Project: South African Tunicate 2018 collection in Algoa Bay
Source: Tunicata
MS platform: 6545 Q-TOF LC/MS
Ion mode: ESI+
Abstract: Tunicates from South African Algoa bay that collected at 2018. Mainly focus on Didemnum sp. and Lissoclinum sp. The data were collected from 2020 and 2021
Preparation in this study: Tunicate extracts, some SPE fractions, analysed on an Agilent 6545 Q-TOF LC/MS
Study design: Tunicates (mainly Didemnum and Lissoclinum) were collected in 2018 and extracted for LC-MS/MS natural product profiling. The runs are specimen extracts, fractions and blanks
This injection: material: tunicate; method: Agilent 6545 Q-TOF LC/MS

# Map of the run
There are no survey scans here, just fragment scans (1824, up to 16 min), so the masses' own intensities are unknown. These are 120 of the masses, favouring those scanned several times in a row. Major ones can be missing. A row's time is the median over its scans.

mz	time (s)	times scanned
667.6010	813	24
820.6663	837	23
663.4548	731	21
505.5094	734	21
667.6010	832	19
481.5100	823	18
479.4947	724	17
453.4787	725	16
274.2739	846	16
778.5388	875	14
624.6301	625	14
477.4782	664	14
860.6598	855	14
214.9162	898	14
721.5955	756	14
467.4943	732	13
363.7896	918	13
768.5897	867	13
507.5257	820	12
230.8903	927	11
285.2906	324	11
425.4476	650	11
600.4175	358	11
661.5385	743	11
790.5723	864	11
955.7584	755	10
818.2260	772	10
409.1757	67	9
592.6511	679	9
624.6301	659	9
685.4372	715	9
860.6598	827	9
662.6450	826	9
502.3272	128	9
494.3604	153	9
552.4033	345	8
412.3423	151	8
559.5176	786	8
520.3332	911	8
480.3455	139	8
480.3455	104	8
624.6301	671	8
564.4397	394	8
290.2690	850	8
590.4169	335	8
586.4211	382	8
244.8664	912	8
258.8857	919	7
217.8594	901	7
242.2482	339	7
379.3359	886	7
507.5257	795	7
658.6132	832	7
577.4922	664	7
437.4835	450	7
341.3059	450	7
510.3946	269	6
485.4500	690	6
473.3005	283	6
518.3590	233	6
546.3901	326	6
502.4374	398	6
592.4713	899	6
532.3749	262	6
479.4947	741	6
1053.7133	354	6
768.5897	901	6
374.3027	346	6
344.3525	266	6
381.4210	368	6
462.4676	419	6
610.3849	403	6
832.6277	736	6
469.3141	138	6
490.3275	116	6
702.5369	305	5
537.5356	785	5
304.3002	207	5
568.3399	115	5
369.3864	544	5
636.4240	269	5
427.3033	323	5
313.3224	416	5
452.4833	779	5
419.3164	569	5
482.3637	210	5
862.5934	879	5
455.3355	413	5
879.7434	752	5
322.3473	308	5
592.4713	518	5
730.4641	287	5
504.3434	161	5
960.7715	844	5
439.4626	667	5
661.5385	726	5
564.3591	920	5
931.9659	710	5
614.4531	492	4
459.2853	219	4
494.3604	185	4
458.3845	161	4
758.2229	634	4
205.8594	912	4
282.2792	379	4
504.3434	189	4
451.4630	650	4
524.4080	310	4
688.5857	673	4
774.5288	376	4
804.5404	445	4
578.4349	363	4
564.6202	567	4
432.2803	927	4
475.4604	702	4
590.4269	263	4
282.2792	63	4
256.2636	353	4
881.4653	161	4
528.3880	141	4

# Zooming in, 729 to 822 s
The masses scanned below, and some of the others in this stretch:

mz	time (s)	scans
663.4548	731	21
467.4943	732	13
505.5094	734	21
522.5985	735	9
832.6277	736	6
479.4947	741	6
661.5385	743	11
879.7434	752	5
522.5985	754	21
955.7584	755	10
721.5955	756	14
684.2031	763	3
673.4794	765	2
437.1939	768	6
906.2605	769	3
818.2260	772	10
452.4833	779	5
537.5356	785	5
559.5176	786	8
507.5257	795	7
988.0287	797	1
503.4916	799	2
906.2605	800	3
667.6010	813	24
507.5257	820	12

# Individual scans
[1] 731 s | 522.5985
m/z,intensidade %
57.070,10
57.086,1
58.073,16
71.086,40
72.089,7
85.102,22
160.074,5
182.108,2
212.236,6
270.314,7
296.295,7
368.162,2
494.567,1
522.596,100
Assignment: Tentatively N,N-dimethyltetratriacontan-1-amine, CCCCCCCCCCCCCCCCCCCCCCCCCCCCCCCCCCN(C)C or a related isomer (C36H75N, [M+H]+). Confidence 0.50.
Peak formulas, by exact mass: 522.596 C36H76N+ (precursor); 270.314 C18H40N+; 85.102 C6H13+; 71.086 C5H11+; 57.070 C4H9+
Candidates for C36H75N [M+H]+, with the chance of each: N,N-dimethyltetratriacontan-1-amine, CCCCCCCCCCCCCCCCCCCCCCCCCCCCCCCCCCN(C)C (28%); N,N-Didodecyl-1-dodecanamine, CCCCCCCCCCCCN(CCCCCCCCCCCC)CCCCCCCCCCCC (12%); none of these (60%)

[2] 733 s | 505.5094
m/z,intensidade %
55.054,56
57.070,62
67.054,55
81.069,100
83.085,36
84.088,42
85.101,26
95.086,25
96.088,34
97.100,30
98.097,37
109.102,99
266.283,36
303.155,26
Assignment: Best ion formula, uncertain: C33H65N2O+. Confidence 0.55.
Peak formulas, by exact mass: 109.102 C8H13+; 98.097 C6H12N+; 97.100 C7H13+; 95.086 C7H11+; 85.101 C6H13+; 83.085 C6H11+; 81.069 C6H9+; 67.054 C5H7+; 57.070 C4H9+; 55.054 C4H7+
Candidates for C33H64N2O [M+H]+, with the chance of each: CCCCCC=CCC=CCCCCCCCCNC(=O)NCCCCCCCCCCCCCC (in silico) (17%); none of these (83%)

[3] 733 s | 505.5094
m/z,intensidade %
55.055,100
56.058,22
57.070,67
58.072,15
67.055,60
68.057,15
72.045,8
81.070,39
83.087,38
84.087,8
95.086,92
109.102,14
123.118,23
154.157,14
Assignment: Best ion formula, uncertain: C33H65N2O+. This scan alone may not settle the call. Confidence 0.69.
Peak formulas, by exact mass: 109.102 C8H13+; 95.086 C7H11+; 81.070 C6H9+; 72.045 C3H6NO+; 67.055 C5H7+; 57.070 C4H9+; 55.055 C4H7+
Candidates for C33H64N2O [M+H]+, with the chance of each: CCCCCC=CCC=CCCCCCCCCNC(=O)NCCCCCCCCCCCCCC (in silico) (11%); none of these (89%)

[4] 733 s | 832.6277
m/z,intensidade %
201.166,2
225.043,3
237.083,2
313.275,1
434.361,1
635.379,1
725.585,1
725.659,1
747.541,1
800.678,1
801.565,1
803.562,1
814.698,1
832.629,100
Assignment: Best ion formula, uncertain: C47H87NNaO9+. This scan alone may not settle the call.

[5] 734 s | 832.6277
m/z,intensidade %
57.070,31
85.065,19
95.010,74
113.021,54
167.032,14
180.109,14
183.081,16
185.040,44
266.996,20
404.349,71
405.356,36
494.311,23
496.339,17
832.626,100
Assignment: Probably HexCer 41:3;O3, C47H87NO9, as [M+Na]+. This scan alone may not settle the call. Confidence 0.84.
Peak formulas, by exact mass: 832.626 C47H87NNaO9+ (precursor); 496.339 C28H48O7+•; 494.311 C27H44NO7+; 405.356 C23H49O5+; 404.349 C24H47NNaO2+; 183.081 C13H11O+; 167.032 C6H8NaO4+; 113.021 C3H6NaO3+; 95.010 C3H4NaO2+; 85.065 C5H9O+; 57.070 C4H9+

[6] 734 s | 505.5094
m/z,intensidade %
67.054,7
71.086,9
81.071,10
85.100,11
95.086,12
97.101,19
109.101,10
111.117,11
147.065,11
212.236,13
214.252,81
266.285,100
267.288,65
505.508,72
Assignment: Best ion formula, uncertain: C33H65N2O+. Confidence 0.71.
Peak formulas, by exact mass: 505.508 C33H65N2O+ (precursor); 266.285 C18H36N+; 214.252 C14H32N+; 111.117 C8H15+; 109.101 C8H13+; 97.101 C7H13+; 95.086 C7H11+; 71.086 C5H11+; 67.054 C5H7+
Candidates for C33H64N2O [M+H]+, with the chance of each: CCCCCC=CCC=CCCCCCCCCNC(=O)NCCCCCCCCCCCCCC (in silico) (18%); none of these (82%)

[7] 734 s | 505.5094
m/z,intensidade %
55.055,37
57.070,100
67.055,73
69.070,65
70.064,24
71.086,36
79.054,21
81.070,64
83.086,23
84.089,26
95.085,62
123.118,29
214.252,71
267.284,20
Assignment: Best ion formula, uncertain: C33H65N2O+. Confidence 0.55.
Peak formulas, by exact mass: 95.085 C7H11+; 83.086 C6H11+; 81.070 C6H9+; 79.054 C6H7+; 71.086 C5H11+; 70.064 C4H8N+; 69.070 C5H9+; 67.055 C5H7+; 57.070 C4H9+
Candidates for C33H64N2O [M+H]+, with the chance of each: CCCCCC=CCC=CCCCCCCCCNC(=O)NCCCCCCCCCCCCCC (in silico) (17%); none of these (83%)

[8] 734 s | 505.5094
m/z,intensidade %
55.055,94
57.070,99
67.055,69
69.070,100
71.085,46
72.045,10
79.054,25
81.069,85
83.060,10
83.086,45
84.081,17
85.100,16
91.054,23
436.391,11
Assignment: Best ion formula, uncertain: C33H65N2O+. This scan alone may not settle the call. Confidence 0.69.
Peak formulas, by exact mass: 91.054 C7H7+; 84.081 C5H10N+; 83.086 C6H11+; 83.060 C4H7N2+; 81.069 C6H9+; 79.054 C6H7+; 72.045 C3H6NO+; 71.085 C5H11+; 69.070 C5H9+; 67.055 C5H7+; 57.070 C4H9+; 55.055 C4H7+
Candidates for C33H64N2O [M+H]+, with the chance of each: CCCCCC=CCC=CCCCCCCCCNC(=O)NCCCCCCCCCCCCCC (in silico) (11%); none of these (89%)

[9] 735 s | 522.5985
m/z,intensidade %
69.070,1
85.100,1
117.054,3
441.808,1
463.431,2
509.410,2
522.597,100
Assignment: Best ion formula, uncertain: C36H76N+.

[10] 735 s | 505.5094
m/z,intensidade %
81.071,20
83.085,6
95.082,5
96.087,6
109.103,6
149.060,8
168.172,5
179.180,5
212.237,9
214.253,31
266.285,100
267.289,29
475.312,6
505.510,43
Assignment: Best ion formula, uncertain: C33H65N2O+. Confidence 0.71.
Peak formulas, by exact mass: 505.510 C33H65N2O+ (precursor); 266.285 C18H36N+; 214.253 C14H32N+; 212.237 C14H30N+; 179.180 C13H23+; 83.085 C6H11+; 81.071 C6H9+
Candidates for C33H64N2O [M+H]+, with the chance of each: CCCCCC=CCC=CCCCCCCCCNC(=O)NCCCCCCCCCCCCCC (in silico) (18%); none of these (82%)

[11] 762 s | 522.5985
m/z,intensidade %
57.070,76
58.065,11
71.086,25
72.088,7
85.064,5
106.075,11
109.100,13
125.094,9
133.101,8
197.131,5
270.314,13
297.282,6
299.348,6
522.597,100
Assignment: Tentatively N,N-Didodecyl-1-dodecanamine, CCCCCCCCCCCCN(CCCCCCCCCCCC)CCCCCCCCCCCC or a related isomer (C36H75N, [M+H]+). Confidence 0.56. Likely class: Organonitrogen compounds.
Peak formulas, by exact mass: 522.597 C36H76N+ (precursor); 71.086 C5H11+; 58.065 C3H8N+; 57.070 C4H9+

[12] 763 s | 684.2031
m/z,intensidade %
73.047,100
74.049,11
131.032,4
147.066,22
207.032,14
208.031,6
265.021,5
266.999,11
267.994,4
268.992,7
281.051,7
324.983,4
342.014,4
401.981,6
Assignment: Reads as siloxane background ion. Confidence 0.95.

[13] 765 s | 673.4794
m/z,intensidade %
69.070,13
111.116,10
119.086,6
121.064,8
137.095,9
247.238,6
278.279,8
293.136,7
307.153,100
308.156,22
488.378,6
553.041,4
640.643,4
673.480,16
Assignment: Tentatively the lipid PA 34:2 (C37H69O8P, [M+H]+). This scan alone may not settle the call. Confidence 0.62.
Peak formulas, by exact mass: 673.480 C37H70O8P+ (precursor); 307.153 C17H23O5+; 121.064 C8H9O+; 119.086 C9H11+; 111.116 C8H15+; 69.070 C5H9+

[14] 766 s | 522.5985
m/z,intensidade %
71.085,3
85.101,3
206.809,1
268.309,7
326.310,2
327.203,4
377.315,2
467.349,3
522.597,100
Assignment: Best ion formula, uncertain: C36H76N+.

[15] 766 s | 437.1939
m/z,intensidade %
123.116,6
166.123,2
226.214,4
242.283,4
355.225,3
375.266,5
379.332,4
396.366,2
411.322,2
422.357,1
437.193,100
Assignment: Ion formula C24H30NaO6+; adduct and structure open. This scan alone may not settle the call.

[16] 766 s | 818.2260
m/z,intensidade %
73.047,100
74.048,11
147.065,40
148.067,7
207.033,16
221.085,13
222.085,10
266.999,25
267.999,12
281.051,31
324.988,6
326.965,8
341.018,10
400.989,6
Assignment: Reads as siloxane background ion. Confidence 0.95.

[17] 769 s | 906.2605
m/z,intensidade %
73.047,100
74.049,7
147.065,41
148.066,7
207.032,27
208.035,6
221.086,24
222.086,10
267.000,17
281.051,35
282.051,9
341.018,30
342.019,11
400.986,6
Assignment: Reads as siloxane background ion. Confidence 0.95.

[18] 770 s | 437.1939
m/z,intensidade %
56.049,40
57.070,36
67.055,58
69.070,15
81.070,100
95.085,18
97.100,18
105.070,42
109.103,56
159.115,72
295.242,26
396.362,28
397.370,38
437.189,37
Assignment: C24H30NaO6+; most likely C24H30O6 as [M+Na]+. No structure assigned. Confidence 0.85.
Peak formulas, by exact mass: 437.189 C24H30NaO6+ (precursor); 105.070 C8H9+; 95.085 C7H11+; 81.070 C6H9+; 69.070 C5H9+; 57.070 C4H9+
Candidates for C24H30O6 [M+Na]+, with the chance of each: Eplerenone, COC(=O)C1CC2=CC(=O)CCC2(C)C23OC2CC2(C)C(CCC24CCC(=O)O4)C13 (43%); none of these (57%)

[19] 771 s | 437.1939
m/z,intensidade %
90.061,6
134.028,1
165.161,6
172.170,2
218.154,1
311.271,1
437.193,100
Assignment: Ion formula C24H30NaO6+; adduct and structure open. This scan alone may not settle the call.

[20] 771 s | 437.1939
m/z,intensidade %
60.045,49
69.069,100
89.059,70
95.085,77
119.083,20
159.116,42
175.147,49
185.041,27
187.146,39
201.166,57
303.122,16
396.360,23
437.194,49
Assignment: Best ion formula, uncertain: C24H30NaO6+. Confidence 0.64.
Peak formulas, by exact mass: 437.194 C24H30NaO6+ (precursor); 303.122 C17H19O5+; 185.041 C6H10NaO5+; 95.085 C7H11+; 69.069 C5H9+

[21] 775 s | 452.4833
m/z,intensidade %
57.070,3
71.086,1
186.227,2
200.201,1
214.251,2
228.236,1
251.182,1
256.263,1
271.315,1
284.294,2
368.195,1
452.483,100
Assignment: Tentatively N-tetradecylhexadecanamide, CCCCCCCCCCCCCCCC(=O)NCCCCCCCCCCCCCC or a related isomer (C30H61NO, [M+H]+).

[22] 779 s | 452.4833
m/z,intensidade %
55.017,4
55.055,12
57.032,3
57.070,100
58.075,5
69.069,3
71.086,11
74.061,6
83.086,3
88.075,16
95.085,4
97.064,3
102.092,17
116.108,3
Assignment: Tentatively triacontanamide, CCCCCCCCCCCCCCCCCCCCCCCCCCCCCC(N)=O or a related isomer (C30H61NO, [M+H]+). Confidence 0.51. Likely class: Fatty Acyls.
Peak formulas, by exact mass: 102.092 C5H12NO+; 88.075 C4H10NO+; 71.086 C5H11+; 57.070 C4H9+; 55.055 C4H7+; 55.017 C3H3O+

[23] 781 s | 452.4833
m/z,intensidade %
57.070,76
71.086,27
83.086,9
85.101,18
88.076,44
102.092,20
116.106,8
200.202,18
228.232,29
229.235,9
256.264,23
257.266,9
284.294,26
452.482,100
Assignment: C30H62NO+; most likely C30H61NO as [M+H]+. No structure assigned. Confidence 0.93. Likely class: Fatty Acyls.
Peak formulas, by exact mass: 452.482 C30H62NO+ (precursor); 284.294 C18H38NO+; 256.264 C16H34NO+; 228.232 C14H30NO+; 200.202 C12H26NO+; 116.106 C6H14NO+; 102.092 C5H12NO+; 88.076 C4H10NO+; 85.101 C6H13+; 83.086 C6H11+; 71.086 C5H11+; 57.070 C4H9+
Candidates for C30H61NO [M+H]+, with the chance of each: N-tetradecylhexadecanamide, CCCCCCCCCCCCCCCC(=O)NCCCCCCCCCCCCCC (49%); N-dodecyloctadecanamide, CCCCCCCCCCCCCCCCCC(=O)NCCCCCCCCCCCC (14%); N-hexadecyltetradecanamide, CCCCCCCCCCCCCCCCNC(=O)CCCCCCCCCCCCC (5%); none of these (32%)

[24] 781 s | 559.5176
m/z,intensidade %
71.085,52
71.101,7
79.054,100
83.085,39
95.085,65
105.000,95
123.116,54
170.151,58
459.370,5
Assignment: C34H68N2NaO2+; most likely C34H68N2O2 as [M+Na]+. No structure assigned. Another ion of the same compound would help confirm this. Confidence 0.75.
Peak formulas, by exact mass: 95.085 C7H11+; 83.085 C6H11+; 79.054 C6H7+; 71.085 C5H11+

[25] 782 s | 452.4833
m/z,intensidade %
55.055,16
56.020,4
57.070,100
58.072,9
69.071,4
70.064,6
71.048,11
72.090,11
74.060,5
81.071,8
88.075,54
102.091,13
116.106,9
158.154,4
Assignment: Tentatively triacontanamide, CCCCCCCCCCCCCCCCCCCCCCCCCCCCCC(N)=O or a related isomer (C30H61NO, [M+H]+). Confidence 0.51.
Peak formulas, by exact mass: 158.154 C9H20NO+; 116.106 C6H14NO+; 102.091 C5H12NO+; 88.075 C4H10NO+; 74.060 C3H8NO+; 71.048 C4H7O+; 57.070 C4H9+; 55.055 C4H7+

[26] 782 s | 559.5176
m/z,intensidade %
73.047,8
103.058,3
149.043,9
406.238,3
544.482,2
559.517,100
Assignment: Best ion formula, uncertain: C34H68N2NaO2+. Another ion of the same compound would help confirm this.

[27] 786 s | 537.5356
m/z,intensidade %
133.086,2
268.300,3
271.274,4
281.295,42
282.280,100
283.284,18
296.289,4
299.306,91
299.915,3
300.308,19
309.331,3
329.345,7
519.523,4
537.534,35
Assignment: Comes out with scan 24, and together they fit one molecule, C34H68N2O2, as [M+Na]+ there and [M+H]+ here. Tentatively N-[2-(hexadecanoylamino)ethyl]hexadecanamide, CCCCCCCCCCCCCCCC(=O)NCCNC(=O)CCCCCCCCCCCCCCC or a related isomer (C34H68N2O2, [M+H]+). Confidence 0.67.
Peak formulas, by exact mass: 537.534 C34H69N2O2+ (precursor); 519.523 C34H67N2O+ loss of H2O; 299.306 C18H39N2O+; 282.280 C18H36NO+; 281.295 C18H37N2+

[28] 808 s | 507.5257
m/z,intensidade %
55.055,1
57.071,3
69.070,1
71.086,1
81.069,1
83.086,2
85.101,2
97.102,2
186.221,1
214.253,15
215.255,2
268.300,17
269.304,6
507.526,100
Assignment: Ion formula C33H67N2O+; adduct and structure open. Confidence 0.97.
Peak formulas, by exact mass: 507.526 C33H67N2O+ (precursor); 268.300 C18H38N+; 214.253 C14H32N+; 186.221 C12H28N+; 97.102 C7H13+; 85.101 C6H13+; 83.086 C6H11+; 71.086 C5H11+; 69.070 C5H9+; 57.071 C4H9+; 55.055 C4H7+

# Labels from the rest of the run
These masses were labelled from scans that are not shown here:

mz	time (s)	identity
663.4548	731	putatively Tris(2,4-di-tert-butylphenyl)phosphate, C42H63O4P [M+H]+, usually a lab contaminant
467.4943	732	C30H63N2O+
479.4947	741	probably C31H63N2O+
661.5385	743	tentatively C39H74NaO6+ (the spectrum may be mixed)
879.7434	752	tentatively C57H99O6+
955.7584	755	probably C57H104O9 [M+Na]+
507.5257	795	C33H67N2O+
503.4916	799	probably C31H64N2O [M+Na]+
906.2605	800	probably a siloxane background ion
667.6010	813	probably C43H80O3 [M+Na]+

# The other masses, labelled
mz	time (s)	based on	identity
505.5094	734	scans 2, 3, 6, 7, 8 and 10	tentatively C33H65N2O+
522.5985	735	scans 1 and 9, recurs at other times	tentatively N,N-dimethyltetratriacontan-1-amine or an isomer, C36H75N [M+H]+, usually a lab contaminant (perhaps background, or a peak's tail)
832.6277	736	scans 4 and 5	likely HexCer 41:3;O3, C47H87NO9 [M+Na]+
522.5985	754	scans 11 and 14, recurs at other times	tentatively N,N-Didodecyl-1-dodecanamine or an isomer, C36H75N [M+H]+, usually a lab contaminant (perhaps background, or a peak's tail)
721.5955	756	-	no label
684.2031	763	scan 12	probably a siloxane background ion
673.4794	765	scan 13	tentatively PA 34:2, C37H69O8P [M+H]+
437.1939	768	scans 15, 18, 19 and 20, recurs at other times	probably C24H30O6 [M+Na]+ (perhaps background, or a peak's tail)
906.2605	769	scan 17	probably a siloxane background ion
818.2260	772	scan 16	probably a siloxane background ion
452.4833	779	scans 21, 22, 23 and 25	tentatively N-tetradecylhexadecanamide or an isomer, C30H61NO [M+H]+, usually a lab contaminant
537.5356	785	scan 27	tentatively N-[2-(hexadecanoylamino)ethyl]hexadecanamide or an isomer, C34H68N2O2 [M+H]+, usually a lab contaminant
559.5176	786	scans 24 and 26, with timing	probably [M+Na]+ of the molecule that gives 537.5356 (tentatively N-[2-(hexadecanoylamino)ethyl]hexadecanamide or an isomer), usually a lab contaminant
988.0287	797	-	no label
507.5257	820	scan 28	C33H67N2O+

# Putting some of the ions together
- At 785 s, 2 masses probably come from one molecule, tentatively N-[2-(hexadecanoylamino)ethyl]hexadecanamide or an isomer (C34H68N2O2), usually a lab contaminant: 537.5356 [M+H]+ and 559.5176 [M+Na]+.